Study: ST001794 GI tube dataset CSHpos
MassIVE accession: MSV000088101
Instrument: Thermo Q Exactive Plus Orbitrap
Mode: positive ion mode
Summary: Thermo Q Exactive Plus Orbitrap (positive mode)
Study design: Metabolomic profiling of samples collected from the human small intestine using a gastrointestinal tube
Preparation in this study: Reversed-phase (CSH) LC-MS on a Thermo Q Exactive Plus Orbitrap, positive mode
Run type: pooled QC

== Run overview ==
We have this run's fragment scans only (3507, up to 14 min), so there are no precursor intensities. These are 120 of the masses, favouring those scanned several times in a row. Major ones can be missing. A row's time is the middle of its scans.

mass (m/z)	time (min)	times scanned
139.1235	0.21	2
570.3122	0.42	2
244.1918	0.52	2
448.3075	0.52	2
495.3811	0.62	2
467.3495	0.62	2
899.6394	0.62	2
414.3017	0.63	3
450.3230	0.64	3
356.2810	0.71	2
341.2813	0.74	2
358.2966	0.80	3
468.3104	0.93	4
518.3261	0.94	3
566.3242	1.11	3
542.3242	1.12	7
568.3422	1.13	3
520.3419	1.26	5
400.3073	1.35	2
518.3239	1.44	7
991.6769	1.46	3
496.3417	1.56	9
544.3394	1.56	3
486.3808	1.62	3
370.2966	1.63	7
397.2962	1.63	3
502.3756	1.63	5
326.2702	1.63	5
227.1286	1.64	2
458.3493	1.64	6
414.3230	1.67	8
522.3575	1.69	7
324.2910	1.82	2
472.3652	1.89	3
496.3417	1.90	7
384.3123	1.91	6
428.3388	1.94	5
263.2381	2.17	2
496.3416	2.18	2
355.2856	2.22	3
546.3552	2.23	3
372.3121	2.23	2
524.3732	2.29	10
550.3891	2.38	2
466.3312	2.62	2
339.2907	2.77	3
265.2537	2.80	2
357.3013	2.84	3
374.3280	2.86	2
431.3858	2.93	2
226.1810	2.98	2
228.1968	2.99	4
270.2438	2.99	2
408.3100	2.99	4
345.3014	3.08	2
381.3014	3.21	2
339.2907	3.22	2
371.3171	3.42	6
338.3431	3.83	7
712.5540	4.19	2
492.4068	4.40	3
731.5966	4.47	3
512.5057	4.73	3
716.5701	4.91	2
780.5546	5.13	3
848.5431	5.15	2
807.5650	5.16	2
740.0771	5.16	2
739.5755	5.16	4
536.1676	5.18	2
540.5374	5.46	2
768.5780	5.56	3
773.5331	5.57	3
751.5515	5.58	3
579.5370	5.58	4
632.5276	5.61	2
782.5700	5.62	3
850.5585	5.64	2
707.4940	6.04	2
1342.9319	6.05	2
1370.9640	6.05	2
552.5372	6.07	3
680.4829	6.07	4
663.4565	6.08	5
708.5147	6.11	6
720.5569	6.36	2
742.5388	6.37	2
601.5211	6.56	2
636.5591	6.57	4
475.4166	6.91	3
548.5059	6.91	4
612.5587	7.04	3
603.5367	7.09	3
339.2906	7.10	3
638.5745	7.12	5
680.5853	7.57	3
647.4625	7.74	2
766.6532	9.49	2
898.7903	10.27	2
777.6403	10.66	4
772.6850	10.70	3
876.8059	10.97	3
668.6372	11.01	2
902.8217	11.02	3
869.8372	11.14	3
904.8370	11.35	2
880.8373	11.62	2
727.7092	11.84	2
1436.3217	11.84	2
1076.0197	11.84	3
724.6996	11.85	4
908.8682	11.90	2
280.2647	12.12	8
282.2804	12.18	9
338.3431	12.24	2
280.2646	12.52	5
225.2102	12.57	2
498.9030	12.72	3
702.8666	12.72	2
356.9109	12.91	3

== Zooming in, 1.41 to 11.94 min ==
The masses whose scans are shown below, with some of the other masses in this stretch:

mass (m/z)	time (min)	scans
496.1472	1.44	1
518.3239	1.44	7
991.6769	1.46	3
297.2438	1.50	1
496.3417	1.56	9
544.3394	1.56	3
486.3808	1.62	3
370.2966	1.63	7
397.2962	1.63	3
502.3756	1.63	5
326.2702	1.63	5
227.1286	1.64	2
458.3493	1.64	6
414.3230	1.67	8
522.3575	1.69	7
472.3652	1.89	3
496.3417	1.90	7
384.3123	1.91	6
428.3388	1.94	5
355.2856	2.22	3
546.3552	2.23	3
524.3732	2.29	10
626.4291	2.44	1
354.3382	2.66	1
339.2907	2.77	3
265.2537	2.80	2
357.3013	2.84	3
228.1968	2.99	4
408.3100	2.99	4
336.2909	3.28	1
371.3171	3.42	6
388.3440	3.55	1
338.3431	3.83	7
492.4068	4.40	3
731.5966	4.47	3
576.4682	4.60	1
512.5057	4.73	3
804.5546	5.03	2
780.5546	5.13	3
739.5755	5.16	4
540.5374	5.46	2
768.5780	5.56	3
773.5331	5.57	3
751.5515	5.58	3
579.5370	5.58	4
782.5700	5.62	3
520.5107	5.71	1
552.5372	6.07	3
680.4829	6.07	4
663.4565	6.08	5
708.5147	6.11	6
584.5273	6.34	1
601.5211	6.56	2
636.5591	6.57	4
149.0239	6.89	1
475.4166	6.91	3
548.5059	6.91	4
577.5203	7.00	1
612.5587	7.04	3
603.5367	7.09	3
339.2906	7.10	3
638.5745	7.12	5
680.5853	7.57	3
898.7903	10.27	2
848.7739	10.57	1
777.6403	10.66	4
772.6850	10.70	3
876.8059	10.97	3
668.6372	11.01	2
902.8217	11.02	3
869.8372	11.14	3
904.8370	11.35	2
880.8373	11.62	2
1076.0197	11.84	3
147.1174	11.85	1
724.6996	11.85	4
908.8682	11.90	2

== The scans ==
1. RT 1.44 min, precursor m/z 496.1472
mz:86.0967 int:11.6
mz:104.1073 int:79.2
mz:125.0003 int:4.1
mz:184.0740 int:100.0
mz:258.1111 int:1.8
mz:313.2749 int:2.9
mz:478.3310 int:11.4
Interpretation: Formula only (level 4): ion C22H26NO12+; adduct uncertain.

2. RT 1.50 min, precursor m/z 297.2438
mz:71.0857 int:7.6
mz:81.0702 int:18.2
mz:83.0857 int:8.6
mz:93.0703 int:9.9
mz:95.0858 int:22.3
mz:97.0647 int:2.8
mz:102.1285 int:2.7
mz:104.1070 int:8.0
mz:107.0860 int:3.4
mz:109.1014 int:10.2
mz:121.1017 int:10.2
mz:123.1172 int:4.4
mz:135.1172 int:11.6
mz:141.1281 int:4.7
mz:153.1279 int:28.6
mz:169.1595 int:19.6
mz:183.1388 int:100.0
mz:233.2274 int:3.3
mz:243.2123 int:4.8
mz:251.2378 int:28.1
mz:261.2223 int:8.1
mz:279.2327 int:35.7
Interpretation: Composition C18H33O3+; not identified further. Confidence 0.99.
Annotated peaks: 279.2327: C18H31O2+; 261.2223: C18H29O+; 251.2378: C17H31O+; 243.2123: C18H27+; 183.1388: C11H19O2+; 169.1595: C11H21O+; 153.1279: C10H17O+; 141.1281: C9H17O+; 135.1172: C10H15+; 123.1172: C9H15+; 121.1017: C9H13+; 109.1014: C8H13+; 95.0858: C7H11+; 93.0703: C7H9+; 83.0857: C6H11+; 81.0702: C6H9+; 71.0857: C5H11+

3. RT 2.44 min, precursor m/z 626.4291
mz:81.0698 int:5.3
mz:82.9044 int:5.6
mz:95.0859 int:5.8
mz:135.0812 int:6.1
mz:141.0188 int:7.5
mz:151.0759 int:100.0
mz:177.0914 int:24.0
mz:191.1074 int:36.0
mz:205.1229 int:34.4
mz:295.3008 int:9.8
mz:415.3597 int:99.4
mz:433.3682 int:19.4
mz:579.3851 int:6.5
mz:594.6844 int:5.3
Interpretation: Likely formula C34H56O9 ([M+NH4]+, ion C34H60NO9+). Confidence 0.98.
Annotated peaks: 433.3682: C28H49O3+; 415.3597: C28H47O2+; 295.3008: C20H39O+; 205.1229: C13H17O2+; 191.1074: C12H15O2+; 177.0914: C11H13O2+; 151.0759: C9H11O2+; 141.0188: C6H5O4+; 135.0812: C9H11O+; 95.0859: C7H11+; 81.0698: C6H9+

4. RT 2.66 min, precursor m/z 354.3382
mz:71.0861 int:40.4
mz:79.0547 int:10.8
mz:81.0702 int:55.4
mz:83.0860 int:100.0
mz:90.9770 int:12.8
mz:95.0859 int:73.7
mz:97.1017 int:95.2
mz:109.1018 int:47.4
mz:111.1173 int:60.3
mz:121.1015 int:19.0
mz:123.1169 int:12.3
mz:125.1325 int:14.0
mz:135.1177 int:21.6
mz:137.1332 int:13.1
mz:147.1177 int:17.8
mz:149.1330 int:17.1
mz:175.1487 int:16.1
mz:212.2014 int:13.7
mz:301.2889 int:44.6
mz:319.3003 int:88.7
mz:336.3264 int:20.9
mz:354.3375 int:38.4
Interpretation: Composition C22H44NO2+; not identified further. Confidence 0.96.
Annotated peaks: 354.3375: C22H44NO2+ (precursor); 336.3264: C22H42NO+; 319.3003: C22H39O+; 212.2014: C13H26NO+; 175.1487: C13H19+; 149.1330: C11H17+; 147.1177: C11H15+; 137.1332: C10H17+; 135.1177: C10H15+; 125.1325: C9H17+; 123.1169: C9H15+; 121.1015: C9H13+; 111.1173: C8H15+; 109.1018: C8H13+; 97.1017: C7H13+; 95.0859: C7H11+; 83.0860: C6H11+; 81.0702: C6H9+; 79.0547: C6H7+; 71.0861: C5H11+

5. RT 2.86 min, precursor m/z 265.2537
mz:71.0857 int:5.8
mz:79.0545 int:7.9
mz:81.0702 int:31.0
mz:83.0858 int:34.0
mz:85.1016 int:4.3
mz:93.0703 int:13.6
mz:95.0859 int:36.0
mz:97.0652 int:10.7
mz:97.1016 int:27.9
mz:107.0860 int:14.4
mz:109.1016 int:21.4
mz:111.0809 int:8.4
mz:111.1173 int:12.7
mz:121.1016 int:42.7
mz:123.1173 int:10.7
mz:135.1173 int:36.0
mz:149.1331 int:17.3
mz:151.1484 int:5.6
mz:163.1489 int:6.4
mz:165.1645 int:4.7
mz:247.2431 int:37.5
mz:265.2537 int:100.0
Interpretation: Composition C18H33O+; not identified further. Confidence 1.00.
Annotated peaks: 265.2537: C18H33O+ (precursor); 247.2431: C18H31+; 165.1645: C12H21+; 163.1489: C12H19+; 151.1484: C11H19+; 149.1331: C11H17+; 135.1173: C10H15+; 123.1173: C9H15+; 121.1016: C9H13+; 111.1173: C8H15+; 111.0809: C7H11O+; 109.1016: C8H13+; 107.0860: C8H11+; 97.1016: C7H13+; 97.0652: C6H9O+; 95.0859: C7H11+; 93.0703: C7H9+; 85.1016: C6H13+; 83.0858: C6H11+; 81.0702: C6H9+; 79.0545: C6H7+; 71.0857: C5H11+

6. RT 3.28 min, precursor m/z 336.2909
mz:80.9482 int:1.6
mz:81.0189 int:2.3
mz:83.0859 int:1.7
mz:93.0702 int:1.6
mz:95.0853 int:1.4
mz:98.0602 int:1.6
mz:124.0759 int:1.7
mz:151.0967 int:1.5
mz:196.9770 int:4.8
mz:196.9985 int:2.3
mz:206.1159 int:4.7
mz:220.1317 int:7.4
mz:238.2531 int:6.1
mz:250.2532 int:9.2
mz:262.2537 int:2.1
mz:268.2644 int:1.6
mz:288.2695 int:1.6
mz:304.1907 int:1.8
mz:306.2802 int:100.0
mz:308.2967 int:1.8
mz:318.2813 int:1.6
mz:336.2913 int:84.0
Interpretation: Composition C21H38NO2+; not identified further. Confidence 0.97.
Annotated peaks: 336.2913: C21H38NO2+ (precursor); 306.2802: C20H36NO+; 250.2532: C17H32N+; 238.2531: C16H32N+

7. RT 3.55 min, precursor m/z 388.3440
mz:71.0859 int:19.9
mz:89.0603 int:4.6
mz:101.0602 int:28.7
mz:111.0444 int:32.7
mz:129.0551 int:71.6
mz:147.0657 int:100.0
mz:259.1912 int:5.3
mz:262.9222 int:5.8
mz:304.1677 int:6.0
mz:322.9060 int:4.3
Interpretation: Composition C22H46NO4+; not identified further. Confidence 1.00. Class: Fatty Acyls.
Annotated peaks: 259.1912: C14H27O4+; 147.0657: C6H11O4+; 129.0551: C6H9O3+; 111.0444: C6H7O2+; 101.0602: C5H9O2+; 71.0859: C5H11+

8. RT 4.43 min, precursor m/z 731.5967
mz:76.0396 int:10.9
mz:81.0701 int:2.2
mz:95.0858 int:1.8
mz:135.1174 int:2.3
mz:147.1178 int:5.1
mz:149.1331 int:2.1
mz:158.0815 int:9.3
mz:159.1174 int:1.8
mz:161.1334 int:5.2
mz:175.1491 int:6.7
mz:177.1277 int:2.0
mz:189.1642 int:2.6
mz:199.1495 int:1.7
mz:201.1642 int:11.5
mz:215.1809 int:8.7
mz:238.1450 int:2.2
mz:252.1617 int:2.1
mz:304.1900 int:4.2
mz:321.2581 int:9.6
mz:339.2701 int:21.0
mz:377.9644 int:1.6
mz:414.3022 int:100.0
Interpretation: Likely formula C44H75NO6 ([M+NH4]+, ion C44H79N2O6+). Confidence 0.96.
Structure candidates for C44H75NO6 [M+NH4]+, most likely first: CCCCCCCCC=CCCCCCCCC(=O)OC1CCC2(C)C(C1)CC(O)C1C2CCC2(C)C(C(C)CCC(=O)NCC(=O)O)CCC12 (in silico), p=11%; CCCCCCCCC=CCCCCCCCC(=O)OC1CCC2(C)C(CCC3C2CC(O)C2(C)C(C(C)CCC(=O)NCC(=O)O)CCC32)C1 (in silico), p=4%; CCCCCCC(O)CC=CCCCCCCCC(=O)OC1CC2C(CCC3CCCCC32C)C2CCC(C(C)CCC(=O)NCC(=O)O)C12C (in silico), p=3%; other, p=82%
Annotated peaks: 414.3022: C26H40NO3+; 339.2701: C24H35O+; 321.2581: C24H33+; 215.1809: C16H23+; 201.1642: C15H21+; 175.1491: C13H19+; 161.1334: C12H17+; 158.0815: C7H12NO3+; 147.1178: C11H15+; 76.0396: C2H6NO2+

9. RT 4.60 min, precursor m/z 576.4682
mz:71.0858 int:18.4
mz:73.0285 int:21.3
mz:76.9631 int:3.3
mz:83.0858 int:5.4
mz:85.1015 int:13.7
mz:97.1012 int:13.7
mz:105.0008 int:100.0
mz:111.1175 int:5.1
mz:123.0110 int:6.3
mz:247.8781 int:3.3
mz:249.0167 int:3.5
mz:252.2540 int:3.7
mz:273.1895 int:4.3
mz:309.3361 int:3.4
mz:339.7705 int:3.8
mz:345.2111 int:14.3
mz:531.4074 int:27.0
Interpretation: Likely formula C32H62O5S ([M+NH4]+, ion C32H66NO5S+). Confidence 0.92.
Annotated peaks: 273.1895: C15H29O2S+; 123.0110: C3H7O3S+; 111.1175: C8H15+; 105.0008: C3H5O2S+; 97.1012: C7H13+; 85.1015: C6H13+; 83.0858: C6H11+; 73.0285: C3H5O2+; 71.0858: C5H11+

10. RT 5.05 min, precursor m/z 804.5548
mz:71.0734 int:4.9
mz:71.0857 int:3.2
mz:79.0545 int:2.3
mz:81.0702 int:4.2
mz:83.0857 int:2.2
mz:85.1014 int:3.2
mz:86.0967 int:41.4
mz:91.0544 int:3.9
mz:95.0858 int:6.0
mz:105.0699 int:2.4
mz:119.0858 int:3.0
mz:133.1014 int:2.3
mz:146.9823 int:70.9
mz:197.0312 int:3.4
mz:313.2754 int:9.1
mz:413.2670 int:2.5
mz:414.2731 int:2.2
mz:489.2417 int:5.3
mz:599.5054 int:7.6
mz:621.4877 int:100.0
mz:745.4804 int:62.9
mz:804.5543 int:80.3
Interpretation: Composition C44H80NNaO8P+; not identified further. Confidence 0.99.
Annotated peaks: 804.5543: C44H80NNaO8P+ (precursor); 745.4804: C41H71NaO8P+; 599.5054: C39H67O4+; 313.2754: C19H37O3+; 146.9823: C2H5NaO4P+; 95.0858: C7H11+; 86.0967: C5H12N+; 81.0702: C6H9+

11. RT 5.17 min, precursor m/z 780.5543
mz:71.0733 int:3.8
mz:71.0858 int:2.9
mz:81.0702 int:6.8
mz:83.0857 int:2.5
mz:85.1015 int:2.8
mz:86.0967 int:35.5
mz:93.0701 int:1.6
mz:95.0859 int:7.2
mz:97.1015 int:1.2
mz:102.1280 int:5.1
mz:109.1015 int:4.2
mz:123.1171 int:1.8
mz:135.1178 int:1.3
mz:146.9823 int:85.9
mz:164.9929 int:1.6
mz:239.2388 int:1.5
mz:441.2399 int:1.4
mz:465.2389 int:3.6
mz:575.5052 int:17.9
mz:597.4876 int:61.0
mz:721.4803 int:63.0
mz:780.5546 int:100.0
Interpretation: Composition C42H80NNaO8P+; not identified further. Confidence 0.99.
Annotated peaks: 780.5546: C42H80NNaO8P+ (precursor); 721.4803: C39H71NaO8P+; 575.5052: C37H67O4+; 465.2389: C23H39NaO6P+; 146.9823: C2H5NaO4P+; 109.1015: C8H13+; 102.1280: C6H16N+; 95.0859: C7H11+; 86.0967: C5H12N+; 81.0702: C6H9+

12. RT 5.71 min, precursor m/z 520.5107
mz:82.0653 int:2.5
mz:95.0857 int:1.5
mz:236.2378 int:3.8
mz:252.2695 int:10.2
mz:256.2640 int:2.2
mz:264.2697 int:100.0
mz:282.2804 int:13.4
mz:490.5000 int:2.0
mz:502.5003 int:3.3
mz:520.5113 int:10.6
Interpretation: Level 3: Cer 18:1;O2/16:0 | C34H67NO3 | [M+H-H2O]+.
Annotated peaks: 520.5113: C34H66NO2+ (precursor); 282.2804: C18H36NO+; 264.2697: C18H34N+; 252.2695: C17H34N+

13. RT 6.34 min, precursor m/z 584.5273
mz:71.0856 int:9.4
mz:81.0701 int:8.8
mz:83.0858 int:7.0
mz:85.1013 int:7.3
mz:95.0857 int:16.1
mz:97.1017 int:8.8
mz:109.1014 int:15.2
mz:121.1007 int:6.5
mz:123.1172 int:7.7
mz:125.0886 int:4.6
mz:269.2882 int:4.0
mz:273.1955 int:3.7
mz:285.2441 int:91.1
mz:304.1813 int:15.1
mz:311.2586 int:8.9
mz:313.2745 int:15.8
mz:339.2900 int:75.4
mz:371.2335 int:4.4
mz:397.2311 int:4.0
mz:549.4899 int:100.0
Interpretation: DG 14:0_18:1, C35H66O5, [M+NH4]+; diacylglycerol by its class-specific fragments. Chain lengths come from the fragments; sn-positions and double-bond positions are open.
Annotated peaks: 549.4899: C35H65O4+; 339.2900: C21H39O3+; 313.2745: C19H37O3+; 311.2586: C19H35O3+; 285.2441: C17H33O3+; 123.1172: C9H15+; 121.1007: C9H13+; 109.1014: C8H13+; 97.1017: C7H13+; 95.0857: C7H11+; 85.1013: C6H13+; 83.0858: C6H11+; 81.0701: C6H9+; 71.0856: C5H11+

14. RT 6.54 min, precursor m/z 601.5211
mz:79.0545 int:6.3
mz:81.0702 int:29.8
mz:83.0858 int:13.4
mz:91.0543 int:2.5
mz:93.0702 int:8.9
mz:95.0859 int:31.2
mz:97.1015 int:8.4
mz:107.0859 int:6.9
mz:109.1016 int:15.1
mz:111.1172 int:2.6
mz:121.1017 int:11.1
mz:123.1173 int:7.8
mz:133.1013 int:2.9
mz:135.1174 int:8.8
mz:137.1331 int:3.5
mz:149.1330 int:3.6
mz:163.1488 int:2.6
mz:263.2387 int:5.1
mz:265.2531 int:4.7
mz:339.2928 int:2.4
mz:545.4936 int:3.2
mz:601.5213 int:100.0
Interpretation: Composition C39H69O4+; not identified further. Confidence 1.00.
Annotated peaks: 601.5213: C39H69O4+ (precursor); 545.4936: C36H65O3+; 265.2531: C18H33O+; 263.2387: C18H31O+; 163.1488: C12H19+; 149.1330: C11H17+; 137.1331: C10H17+; 135.1174: C10H15+; 133.1013: C10H13+; 123.1173: C9H15+; 121.1017: C9H13+; 111.1172: C8H15+; 109.1016: C8H13+; 107.0859: C8H11+; 97.1015: C7H13+; 95.0859: C7H11+; 93.0702: C7H9+; 91.0543: C7H7+; 83.0858: C6H11+; 81.0702: C6H9+; 79.0545: C6H7+

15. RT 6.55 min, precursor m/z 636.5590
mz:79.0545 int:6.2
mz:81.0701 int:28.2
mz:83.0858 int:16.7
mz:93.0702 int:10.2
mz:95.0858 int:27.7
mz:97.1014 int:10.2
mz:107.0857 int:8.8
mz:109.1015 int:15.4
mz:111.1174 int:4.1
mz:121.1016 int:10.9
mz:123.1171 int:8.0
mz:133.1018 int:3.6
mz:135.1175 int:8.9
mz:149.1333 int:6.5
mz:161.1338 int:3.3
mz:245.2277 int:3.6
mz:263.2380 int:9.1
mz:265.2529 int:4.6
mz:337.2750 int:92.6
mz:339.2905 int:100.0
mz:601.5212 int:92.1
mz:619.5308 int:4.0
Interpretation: DG 18:1_18:2, C39H70O5, [M+NH4]+; diacylglycerol by its class-specific fragments.
Annotated peaks: 619.5308: C39H71O5+; 601.5212: C39H69O4+; 339.2905: C21H39O3+; 337.2750: C21H37O3+; 265.2529: C18H33O+; 263.2380: C18H31O+; 149.1333: C11H17+; 135.1175: C10H15+; 123.1171: C9H15+; 121.1016: C9H13+; 111.1174: C8H15+; 109.1015: C8H13+; 107.0857: C8H11+; 97.1014: C7H13+; 95.0858: C7H11+; 93.0702: C7H9+; 83.0858: C6H11+; 81.0701: C6H9+; 79.0545: C6H7+

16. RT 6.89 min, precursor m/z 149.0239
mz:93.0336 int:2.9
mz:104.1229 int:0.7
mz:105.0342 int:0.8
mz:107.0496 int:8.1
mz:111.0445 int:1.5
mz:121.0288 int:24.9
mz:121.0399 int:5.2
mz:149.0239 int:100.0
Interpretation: Composition C8H5O3+; not identified further. Possibly formed in the source. Confidence 1.00.
Annotated peaks: 149.0239: C8H5O3+ (precursor); 121.0288: C7H5O2+; 93.0336: C6H5O+

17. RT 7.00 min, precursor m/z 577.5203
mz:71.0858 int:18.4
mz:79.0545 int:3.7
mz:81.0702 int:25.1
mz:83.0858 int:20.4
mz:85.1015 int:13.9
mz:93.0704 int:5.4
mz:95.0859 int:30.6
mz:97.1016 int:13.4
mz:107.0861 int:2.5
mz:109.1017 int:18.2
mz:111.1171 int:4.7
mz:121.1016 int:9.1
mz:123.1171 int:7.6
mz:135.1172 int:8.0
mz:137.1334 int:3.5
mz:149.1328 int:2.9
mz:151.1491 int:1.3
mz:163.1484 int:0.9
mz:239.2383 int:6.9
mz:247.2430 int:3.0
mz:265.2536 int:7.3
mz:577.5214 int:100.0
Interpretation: Composition C37H69O4+; not identified further. Confidence 1.00.
Annotated peaks: 577.5214: C37H69O4+ (precursor); 265.2536: C18H33O+; 247.2430: C18H31+; 239.2383: C16H31O+; 151.1491: C11H19+; 149.1328: C11H17+; 137.1334: C10H17+; 135.1172: C10H15+; 123.1171: C9H15+; 121.1016: C9H13+; 111.1171: C8H15+; 109.1017: C8H13+; 107.0861: C8H11+; 97.1016: C7H13+; 95.0859: C7H11+; 93.0704: C7H9+; 85.1015: C6H13+; 83.0858: C6H11+; 81.0702: C6H9+; 79.0545: C6H7+; 71.0858: C5H11+

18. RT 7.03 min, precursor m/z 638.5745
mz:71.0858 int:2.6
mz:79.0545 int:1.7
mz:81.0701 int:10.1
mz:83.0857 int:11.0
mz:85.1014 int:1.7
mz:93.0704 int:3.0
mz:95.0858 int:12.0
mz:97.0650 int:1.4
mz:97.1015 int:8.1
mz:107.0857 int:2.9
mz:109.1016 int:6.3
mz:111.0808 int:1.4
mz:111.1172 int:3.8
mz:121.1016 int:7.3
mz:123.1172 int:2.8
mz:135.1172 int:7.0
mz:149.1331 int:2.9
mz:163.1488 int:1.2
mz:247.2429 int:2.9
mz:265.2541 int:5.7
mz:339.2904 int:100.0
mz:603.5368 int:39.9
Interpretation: [M+NH4]+ of DG 18:1_18:1, C39H72O5 (rule-based lipid annotation).
Annotated peaks: 603.5368: C39H71O4+; 339.2904: C21H39O3+; 265.2541: C18H33O+; 135.1172: C10H15+; 121.1016: C9H13+; 109.1016: C8H13+; 97.1015: C7H13+; 95.0858: C7H11+; 83.0857: C6H11+; 81.0701: C6H9+

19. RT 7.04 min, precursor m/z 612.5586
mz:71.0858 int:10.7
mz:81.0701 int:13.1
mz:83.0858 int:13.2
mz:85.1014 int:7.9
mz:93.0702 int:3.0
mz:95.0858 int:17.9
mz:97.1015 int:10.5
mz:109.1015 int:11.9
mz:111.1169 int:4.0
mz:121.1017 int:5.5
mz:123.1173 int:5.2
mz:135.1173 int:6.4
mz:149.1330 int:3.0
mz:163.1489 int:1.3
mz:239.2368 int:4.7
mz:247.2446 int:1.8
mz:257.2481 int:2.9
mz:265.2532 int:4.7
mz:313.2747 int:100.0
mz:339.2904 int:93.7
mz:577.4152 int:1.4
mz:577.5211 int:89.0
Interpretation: [M+NH4]+ of DG 16:0_18:1, C37H70O5 (rule-based lipid annotation).
Annotated peaks: 577.5211: C37H69O4+; 339.2904: C21H39O3+; 313.2747: C19H37O3+; 265.2532: C18H33O+; 135.1173: C10H15+; 123.1173: C9H15+; 121.1017: C9H13+; 109.1015: C8H13+; 97.1015: C7H13+; 95.0858: C7H11+; 85.1014: C6H13+; 83.0858: C6H11+; 81.0701: C6H9+; 71.0858: C5H11+

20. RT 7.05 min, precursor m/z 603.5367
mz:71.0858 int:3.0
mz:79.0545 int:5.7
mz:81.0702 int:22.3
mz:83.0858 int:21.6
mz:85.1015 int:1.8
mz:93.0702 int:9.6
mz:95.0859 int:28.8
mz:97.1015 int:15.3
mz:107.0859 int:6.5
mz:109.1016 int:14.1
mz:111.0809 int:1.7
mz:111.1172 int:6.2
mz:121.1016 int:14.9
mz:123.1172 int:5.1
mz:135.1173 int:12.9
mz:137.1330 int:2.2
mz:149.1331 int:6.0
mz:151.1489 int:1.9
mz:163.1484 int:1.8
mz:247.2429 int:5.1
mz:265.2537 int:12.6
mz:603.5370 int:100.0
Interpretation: Comes out with scan 18, and together they fit one molecule, C39H72O5, as [M+NH4]+ there and [M+H-H2O]+ here. The ion is then C39H71O4+.
Annotated peaks: 603.5370: C39H71O4+ (precursor); 265.2537: C18H33O+; 247.2429: C18H31+; 163.1484: C12H19+; 151.1489: C11H19+; 149.1331: C11H17+; 137.1330: C10H17+; 135.1173: C10H15+; 123.1172: C9H15+; 121.1016: C9H13+; 111.1172: C8H15+; 111.0809: C7H11O+; 109.1016: C8H13+; 107.0859: C8H11+; 97.1015: C7H13+; 95.0859: C7H11+; 93.0702: C7H9+; 85.1015: C6H13+; 83.0858: C6H11+; 81.0702: C6H9+; 79.0545: C6H7+; 71.0858: C5H11+

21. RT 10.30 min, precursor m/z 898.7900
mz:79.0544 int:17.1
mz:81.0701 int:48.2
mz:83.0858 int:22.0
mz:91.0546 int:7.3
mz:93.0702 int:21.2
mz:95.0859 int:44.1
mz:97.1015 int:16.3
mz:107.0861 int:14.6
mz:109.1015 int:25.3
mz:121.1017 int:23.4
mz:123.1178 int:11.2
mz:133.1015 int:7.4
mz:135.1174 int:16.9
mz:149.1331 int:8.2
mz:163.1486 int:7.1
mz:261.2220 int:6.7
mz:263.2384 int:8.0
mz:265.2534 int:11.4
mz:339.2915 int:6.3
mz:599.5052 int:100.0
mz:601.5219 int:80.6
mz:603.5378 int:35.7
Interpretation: Level 3: TG 54:5 | C57H100O6 | [M+NH4]+.
Annotated peaks: 603.5378: C39H71O4+; 601.5219: C39H69O4+; 599.5052: C39H67O4+; 339.2915: C21H39O3+; 265.2534: C18H33O+; 263.2384: C18H31O+; 261.2220: C18H29O+; 163.1486: C12H19+; 149.1331: C11H17+; 135.1174: C10H15+; 133.1015: C10H13+; 123.1178: C9H15+; 121.1017: C9H13+; 109.1015: C8H13+; 107.0861: C8H11+; 97.1015: C7H13+; 95.0859: C7H11+; 93.0702: C7H9+; 91.0546: C7H7+; 83.0858: C6H11+; 81.0701: C6H9+; 79.0544: C6H7+

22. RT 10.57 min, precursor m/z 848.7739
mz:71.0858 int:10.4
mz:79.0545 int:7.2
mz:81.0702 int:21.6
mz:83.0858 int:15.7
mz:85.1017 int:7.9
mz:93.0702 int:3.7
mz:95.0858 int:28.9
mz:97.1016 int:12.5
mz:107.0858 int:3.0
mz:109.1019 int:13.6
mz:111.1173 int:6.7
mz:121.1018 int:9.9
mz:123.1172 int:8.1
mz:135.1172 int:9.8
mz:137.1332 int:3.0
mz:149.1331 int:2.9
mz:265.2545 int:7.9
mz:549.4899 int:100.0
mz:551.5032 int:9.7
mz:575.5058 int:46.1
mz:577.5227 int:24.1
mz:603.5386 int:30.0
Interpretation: [M+NH4]+ of TG 50:2, C53H98O6 (rule-based lipid annotation).
Annotated peaks: 603.5386: C39H71O4+; 577.5227: C37H69O4+; 575.5058: C37H67O4+; 549.4899: C35H65O4+; 265.2545: C18H33O+; 135.1172: C10H15+; 123.1172: C9H15+; 121.1018: C9H13+; 111.1173: C8H15+; 109.1019: C8H13+; 97.1016: C7H13+; 95.0858: C7H11+; 85.1017: C6H13+; 83.0858: C6H11+; 81.0702: C6H9+; 79.0545: C6H7+; 71.0858: C5H11+

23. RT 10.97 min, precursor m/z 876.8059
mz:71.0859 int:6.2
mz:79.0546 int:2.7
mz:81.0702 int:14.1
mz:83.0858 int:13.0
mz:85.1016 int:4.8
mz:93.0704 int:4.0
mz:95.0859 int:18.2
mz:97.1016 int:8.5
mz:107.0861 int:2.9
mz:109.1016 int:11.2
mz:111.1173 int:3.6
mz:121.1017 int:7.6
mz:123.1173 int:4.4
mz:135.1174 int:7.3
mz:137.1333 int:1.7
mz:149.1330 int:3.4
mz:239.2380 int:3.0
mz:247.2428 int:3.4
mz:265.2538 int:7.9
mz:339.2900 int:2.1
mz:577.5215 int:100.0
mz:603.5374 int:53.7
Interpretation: triacylglycerol; TG 52:2; C55H102O6; [M+NH4]+.
Annotated peaks: 603.5374: C39H71O4+; 577.5215: C37H69O4+; 265.2538: C18H33O+; 135.1174: C10H15+; 123.1173: C9H15+; 121.1017: C9H13+; 109.1016: C8H13+; 97.1016: C7H13+; 95.0859: C7H11+; 85.1016: C6H13+; 83.0858: C6H11+; 81.0702: C6H9+; 71.0859: C5H11+

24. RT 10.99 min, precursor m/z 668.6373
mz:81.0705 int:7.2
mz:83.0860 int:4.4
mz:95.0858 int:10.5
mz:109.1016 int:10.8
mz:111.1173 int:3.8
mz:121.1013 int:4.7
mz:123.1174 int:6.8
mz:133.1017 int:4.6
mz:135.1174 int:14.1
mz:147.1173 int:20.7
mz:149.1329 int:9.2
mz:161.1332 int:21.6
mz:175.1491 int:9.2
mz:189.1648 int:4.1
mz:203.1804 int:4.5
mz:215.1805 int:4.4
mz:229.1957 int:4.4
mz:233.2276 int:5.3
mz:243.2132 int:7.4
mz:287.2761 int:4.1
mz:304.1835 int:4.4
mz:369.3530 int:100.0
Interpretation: Lipid: CE 18:1 (C45H78O2, [M+NH4]+).
Annotated peaks: 369.3530: C27H45+; 233.2276: C17H29+; 229.1957: C17H25+; 215.1805: C16H23+; 203.1804: C15H23+; 189.1648: C14H21+; 175.1491: C13H19+; 161.1332: C12H17+; 149.1329: C11H17+; 147.1173: C11H15+; 135.1174: C10H15+; 133.1017: C10H13+; 123.1174: C9H15+; 121.1013: C9H13+; 109.1016: C8H13+; 95.0858: C7H11+; 83.0860: C6H11+; 81.0705: C6H9+

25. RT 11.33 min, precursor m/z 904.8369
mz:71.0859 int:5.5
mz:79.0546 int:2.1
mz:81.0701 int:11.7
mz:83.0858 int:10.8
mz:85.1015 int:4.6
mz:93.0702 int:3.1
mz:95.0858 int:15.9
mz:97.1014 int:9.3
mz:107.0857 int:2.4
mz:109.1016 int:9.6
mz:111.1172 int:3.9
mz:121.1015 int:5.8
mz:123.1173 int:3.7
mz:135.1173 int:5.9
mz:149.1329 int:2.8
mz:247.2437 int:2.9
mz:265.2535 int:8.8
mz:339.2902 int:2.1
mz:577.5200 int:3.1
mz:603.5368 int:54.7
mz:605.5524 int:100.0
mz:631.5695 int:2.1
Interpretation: [M+NH4]+ of TG 54:2, C57H106O6 (rule-based lipid annotation).
Annotated peaks: 605.5524: C39H73O4+; 603.5368: C39H71O4+; 265.2535: C18H33O+; 135.1173: C10H15+; 121.1015: C9H13+; 109.1016: C8H13+; 97.1014: C7H13+; 95.0858: C7H11+; 85.1015: C6H13+; 83.0858: C6H11+; 81.0701: C6H9+; 71.0859: C5H11+

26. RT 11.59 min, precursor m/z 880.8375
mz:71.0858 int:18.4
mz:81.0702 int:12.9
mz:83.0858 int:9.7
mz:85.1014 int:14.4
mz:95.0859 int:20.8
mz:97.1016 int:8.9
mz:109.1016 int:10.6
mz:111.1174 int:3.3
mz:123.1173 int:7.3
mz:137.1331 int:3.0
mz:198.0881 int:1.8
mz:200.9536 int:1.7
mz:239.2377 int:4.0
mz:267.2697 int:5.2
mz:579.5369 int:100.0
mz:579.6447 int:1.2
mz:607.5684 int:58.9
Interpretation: [M+NH4]+ of TG 52:0, C55H106O6 (rule-based lipid annotation).
Annotated peaks: 607.5684: C39H75O4+; 579.5369: C37H71O4+; 267.2697: C18H35O+; 123.1173: C9H15+; 109.1016: C8H13+; 97.1016: C7H13+; 95.0859: C7H11+; 85.1014: C6H13+; 83.0858: C6H11+; 81.0702: C6H9+; 71.0858: C5H11+

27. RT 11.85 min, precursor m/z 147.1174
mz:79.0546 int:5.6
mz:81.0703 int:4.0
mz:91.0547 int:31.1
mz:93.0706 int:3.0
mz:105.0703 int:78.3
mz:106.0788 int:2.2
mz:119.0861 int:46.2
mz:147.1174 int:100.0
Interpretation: Composition C11H15+; not identified further. Confidence 1.00.
Annotated peaks: 147.1174: C11H15+ (precursor); 119.0861: C9H11+; 105.0703: C8H9+; 91.0547: C7H7+; 81.0703: C6H9+; 79.0546: C6H7+

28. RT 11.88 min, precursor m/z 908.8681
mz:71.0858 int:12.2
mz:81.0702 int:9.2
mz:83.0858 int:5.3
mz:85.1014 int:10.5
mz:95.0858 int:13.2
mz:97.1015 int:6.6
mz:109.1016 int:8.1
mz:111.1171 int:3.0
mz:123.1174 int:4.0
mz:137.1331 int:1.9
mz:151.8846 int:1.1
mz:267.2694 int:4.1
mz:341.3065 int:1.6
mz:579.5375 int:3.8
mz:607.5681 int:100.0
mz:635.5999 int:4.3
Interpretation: triacylglycerol; TG 54:0; C57H110O6; [M+NH4]+.
Annotated peaks: 635.5999: C41H79O4+; 607.5681: C39H75O4+; 267.2694: C18H35O+; 123.1174: C9H15+; 109.1016: C8H13+; 97.1015: C7H13+; 95.0858: C7H11+; 85.1014: C6H13+; 83.0858: C6H11+; 81.0702: C6H9+; 71.0858: C5H11+

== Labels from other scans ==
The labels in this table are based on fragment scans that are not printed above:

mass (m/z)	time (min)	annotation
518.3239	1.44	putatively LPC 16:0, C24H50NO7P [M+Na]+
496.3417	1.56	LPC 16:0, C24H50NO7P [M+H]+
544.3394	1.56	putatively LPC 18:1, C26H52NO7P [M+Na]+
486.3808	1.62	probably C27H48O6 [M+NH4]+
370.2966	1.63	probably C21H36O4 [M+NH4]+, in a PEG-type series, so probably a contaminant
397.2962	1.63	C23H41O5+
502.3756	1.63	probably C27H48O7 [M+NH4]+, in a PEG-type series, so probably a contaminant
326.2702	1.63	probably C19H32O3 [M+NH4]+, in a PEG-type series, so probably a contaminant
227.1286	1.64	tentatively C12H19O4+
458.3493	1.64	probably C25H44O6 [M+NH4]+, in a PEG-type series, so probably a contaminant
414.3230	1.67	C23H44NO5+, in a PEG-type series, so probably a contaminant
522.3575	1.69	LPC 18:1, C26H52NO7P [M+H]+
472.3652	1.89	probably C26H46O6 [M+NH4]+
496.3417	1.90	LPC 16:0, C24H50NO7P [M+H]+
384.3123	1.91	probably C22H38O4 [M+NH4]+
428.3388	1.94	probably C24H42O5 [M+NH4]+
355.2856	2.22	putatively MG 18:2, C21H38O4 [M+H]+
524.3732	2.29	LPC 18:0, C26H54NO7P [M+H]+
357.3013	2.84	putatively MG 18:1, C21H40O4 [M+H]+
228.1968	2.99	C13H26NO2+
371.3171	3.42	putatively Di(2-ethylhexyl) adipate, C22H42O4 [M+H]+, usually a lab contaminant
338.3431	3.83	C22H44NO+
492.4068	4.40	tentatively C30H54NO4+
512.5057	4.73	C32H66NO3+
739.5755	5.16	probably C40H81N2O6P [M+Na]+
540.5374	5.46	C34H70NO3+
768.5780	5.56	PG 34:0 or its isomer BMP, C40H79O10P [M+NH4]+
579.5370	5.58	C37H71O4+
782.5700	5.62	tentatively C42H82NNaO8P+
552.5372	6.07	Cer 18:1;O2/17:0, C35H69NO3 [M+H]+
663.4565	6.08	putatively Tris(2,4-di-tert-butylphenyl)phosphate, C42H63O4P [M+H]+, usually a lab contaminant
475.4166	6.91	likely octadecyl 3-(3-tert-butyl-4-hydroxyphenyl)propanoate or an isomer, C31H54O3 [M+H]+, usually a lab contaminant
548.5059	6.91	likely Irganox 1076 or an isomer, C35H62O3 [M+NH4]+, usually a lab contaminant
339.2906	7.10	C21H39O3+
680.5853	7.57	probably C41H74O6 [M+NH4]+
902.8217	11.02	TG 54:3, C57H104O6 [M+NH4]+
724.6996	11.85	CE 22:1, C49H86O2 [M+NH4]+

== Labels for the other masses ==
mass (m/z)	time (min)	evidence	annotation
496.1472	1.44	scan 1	C22H26NO12+
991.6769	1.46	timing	probably [2M+H]+ of the molecule that gives 518.3239 (putatively LPC 16:0)
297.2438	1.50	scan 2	C18H33O3+
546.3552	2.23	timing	probably [M+Na]+ of the molecule that gives 524.3732 (LPC 18:0)
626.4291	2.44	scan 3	probably C34H56O9 [M+NH4]+
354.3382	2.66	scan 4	C22H44NO2+
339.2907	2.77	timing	probably [M+H-H2O]+ of the molecule that gives 357.3013 (putatively MG 18:1)
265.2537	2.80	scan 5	C18H33O+
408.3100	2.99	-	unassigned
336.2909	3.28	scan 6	C21H38NO2+
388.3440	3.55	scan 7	C22H46NO4+
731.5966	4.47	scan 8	probably C44H75NO6 [M+NH4]+
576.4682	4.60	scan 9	probably C32H62O5S [M+NH4]+
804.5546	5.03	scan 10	C44H80NNaO8P+
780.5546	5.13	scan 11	C42H80NNaO8P+
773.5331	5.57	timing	probably [M+Na]+ of the molecule that gives 768.5780 (PG 34:0 or its isomer BMP)
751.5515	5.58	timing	probably [M+H]+ of the molecule that gives 768.5780 (PG 34:0 or its isomer BMP)
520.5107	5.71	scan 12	Cer 18:1;O2/16:0, C34H67NO3 [M+H-H2O]+
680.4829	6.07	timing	probably [M+NH4]+ of the molecule that gives 663.4565 (putatively Tris(2,4-di-tert-butylphenyl)phosphate), usually a lab contaminant
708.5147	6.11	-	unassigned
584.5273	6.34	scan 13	DG 14:0_18:1, C35H66O5 [M+NH4]+
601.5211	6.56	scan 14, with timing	probably [M+H-H2O]+ of the molecule that gives 636.5591 (DG 18:1_18:2)
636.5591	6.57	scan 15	DG 18:1_18:2, C39H70O5 [M+NH4]+
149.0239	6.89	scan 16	C8H5O3+
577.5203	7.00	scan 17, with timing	probably [M+H-H2O]+ of the molecule that gives 612.5587 (DG 16:0_18:1)
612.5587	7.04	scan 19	DG 16:0_18:1, C37H70O5 [M+NH4]+
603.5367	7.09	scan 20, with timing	probably [M+H-H2O]+ of the molecule that gives 638.5745 (DG 18:1_18:1)
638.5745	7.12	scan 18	DG 18:1_18:1, C39H72O5 [M+NH4]+
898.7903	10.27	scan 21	TG 54:5, C57H100O6 [M+NH4]+
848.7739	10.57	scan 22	TG 50:2, C53H98O6 [M+NH4]+
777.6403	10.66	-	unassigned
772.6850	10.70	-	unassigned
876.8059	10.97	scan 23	TG 52:2, C55H102O6 [M+NH4]+
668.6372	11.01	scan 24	CE 18:1, C45H78O2 [M+NH4]+
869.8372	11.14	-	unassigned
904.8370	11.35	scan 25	TG 54:2, C57H106O6 [M+NH4]+
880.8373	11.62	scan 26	TG 52:0, C55H106O6 [M+NH4]+
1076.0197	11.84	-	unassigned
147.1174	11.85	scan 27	C11H15+
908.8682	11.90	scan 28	TG 54:0, C57H110O6 [M+NH4]+

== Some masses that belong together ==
- At 1.44 min, 2 masses probably come from one molecule, putatively LPC 16:0 (C24H50NO7P): 518.3239 [M+Na]+ and 991.6769 [2M+H]+.
- At 2.29 min, 2 masses probably come from one molecule, LPC 18:0 (C26H54NO7P): 524.3732 [M+H]+ and 546.3552 [M+Na]+.
- At 2.84 min, 2 masses probably come from one molecule, putatively MG 18:1 (C21H40O4): 357.3013 [M+H]+ and 339.2907 [M+H-H2O]+.
- At 5.56 min, 3 masses probably come from one molecule, PG 34:0 or its isomer BMP (C40H79O10P): 768.5780 [M+NH4]+, 751.5515 [M+H]+ and 773.5331 [M+Na]+.
- At 6.08 min, 2 masses probably come from one molecule, putatively Tris(2,4-di-tert-butylphenyl)phosphate (C42H63O4P), usually a lab contaminant: 663.4565 [M+H]+ and 680.4829 [M+NH4]+.
- At 6.57 min, 2 masses probably come from one molecule, DG 18:1_18:2 (C39H70O5): 636.5591 [M+NH4]+ and 601.5211 [M+H-H2O]+.
- At 7.04 min, 2 masses probably come from one molecule, DG 16:0_18:1 (C37H70O5): 612.5587 [M+NH4]+ and 577.5203 [M+H-H2O]+.
- At 7.12 min, 2 masses probably come from one molecule, DG 18:1_18:1 (C39H72O5): 638.5745 [M+NH4]+ and 603.5367 [M+H-H2O]+.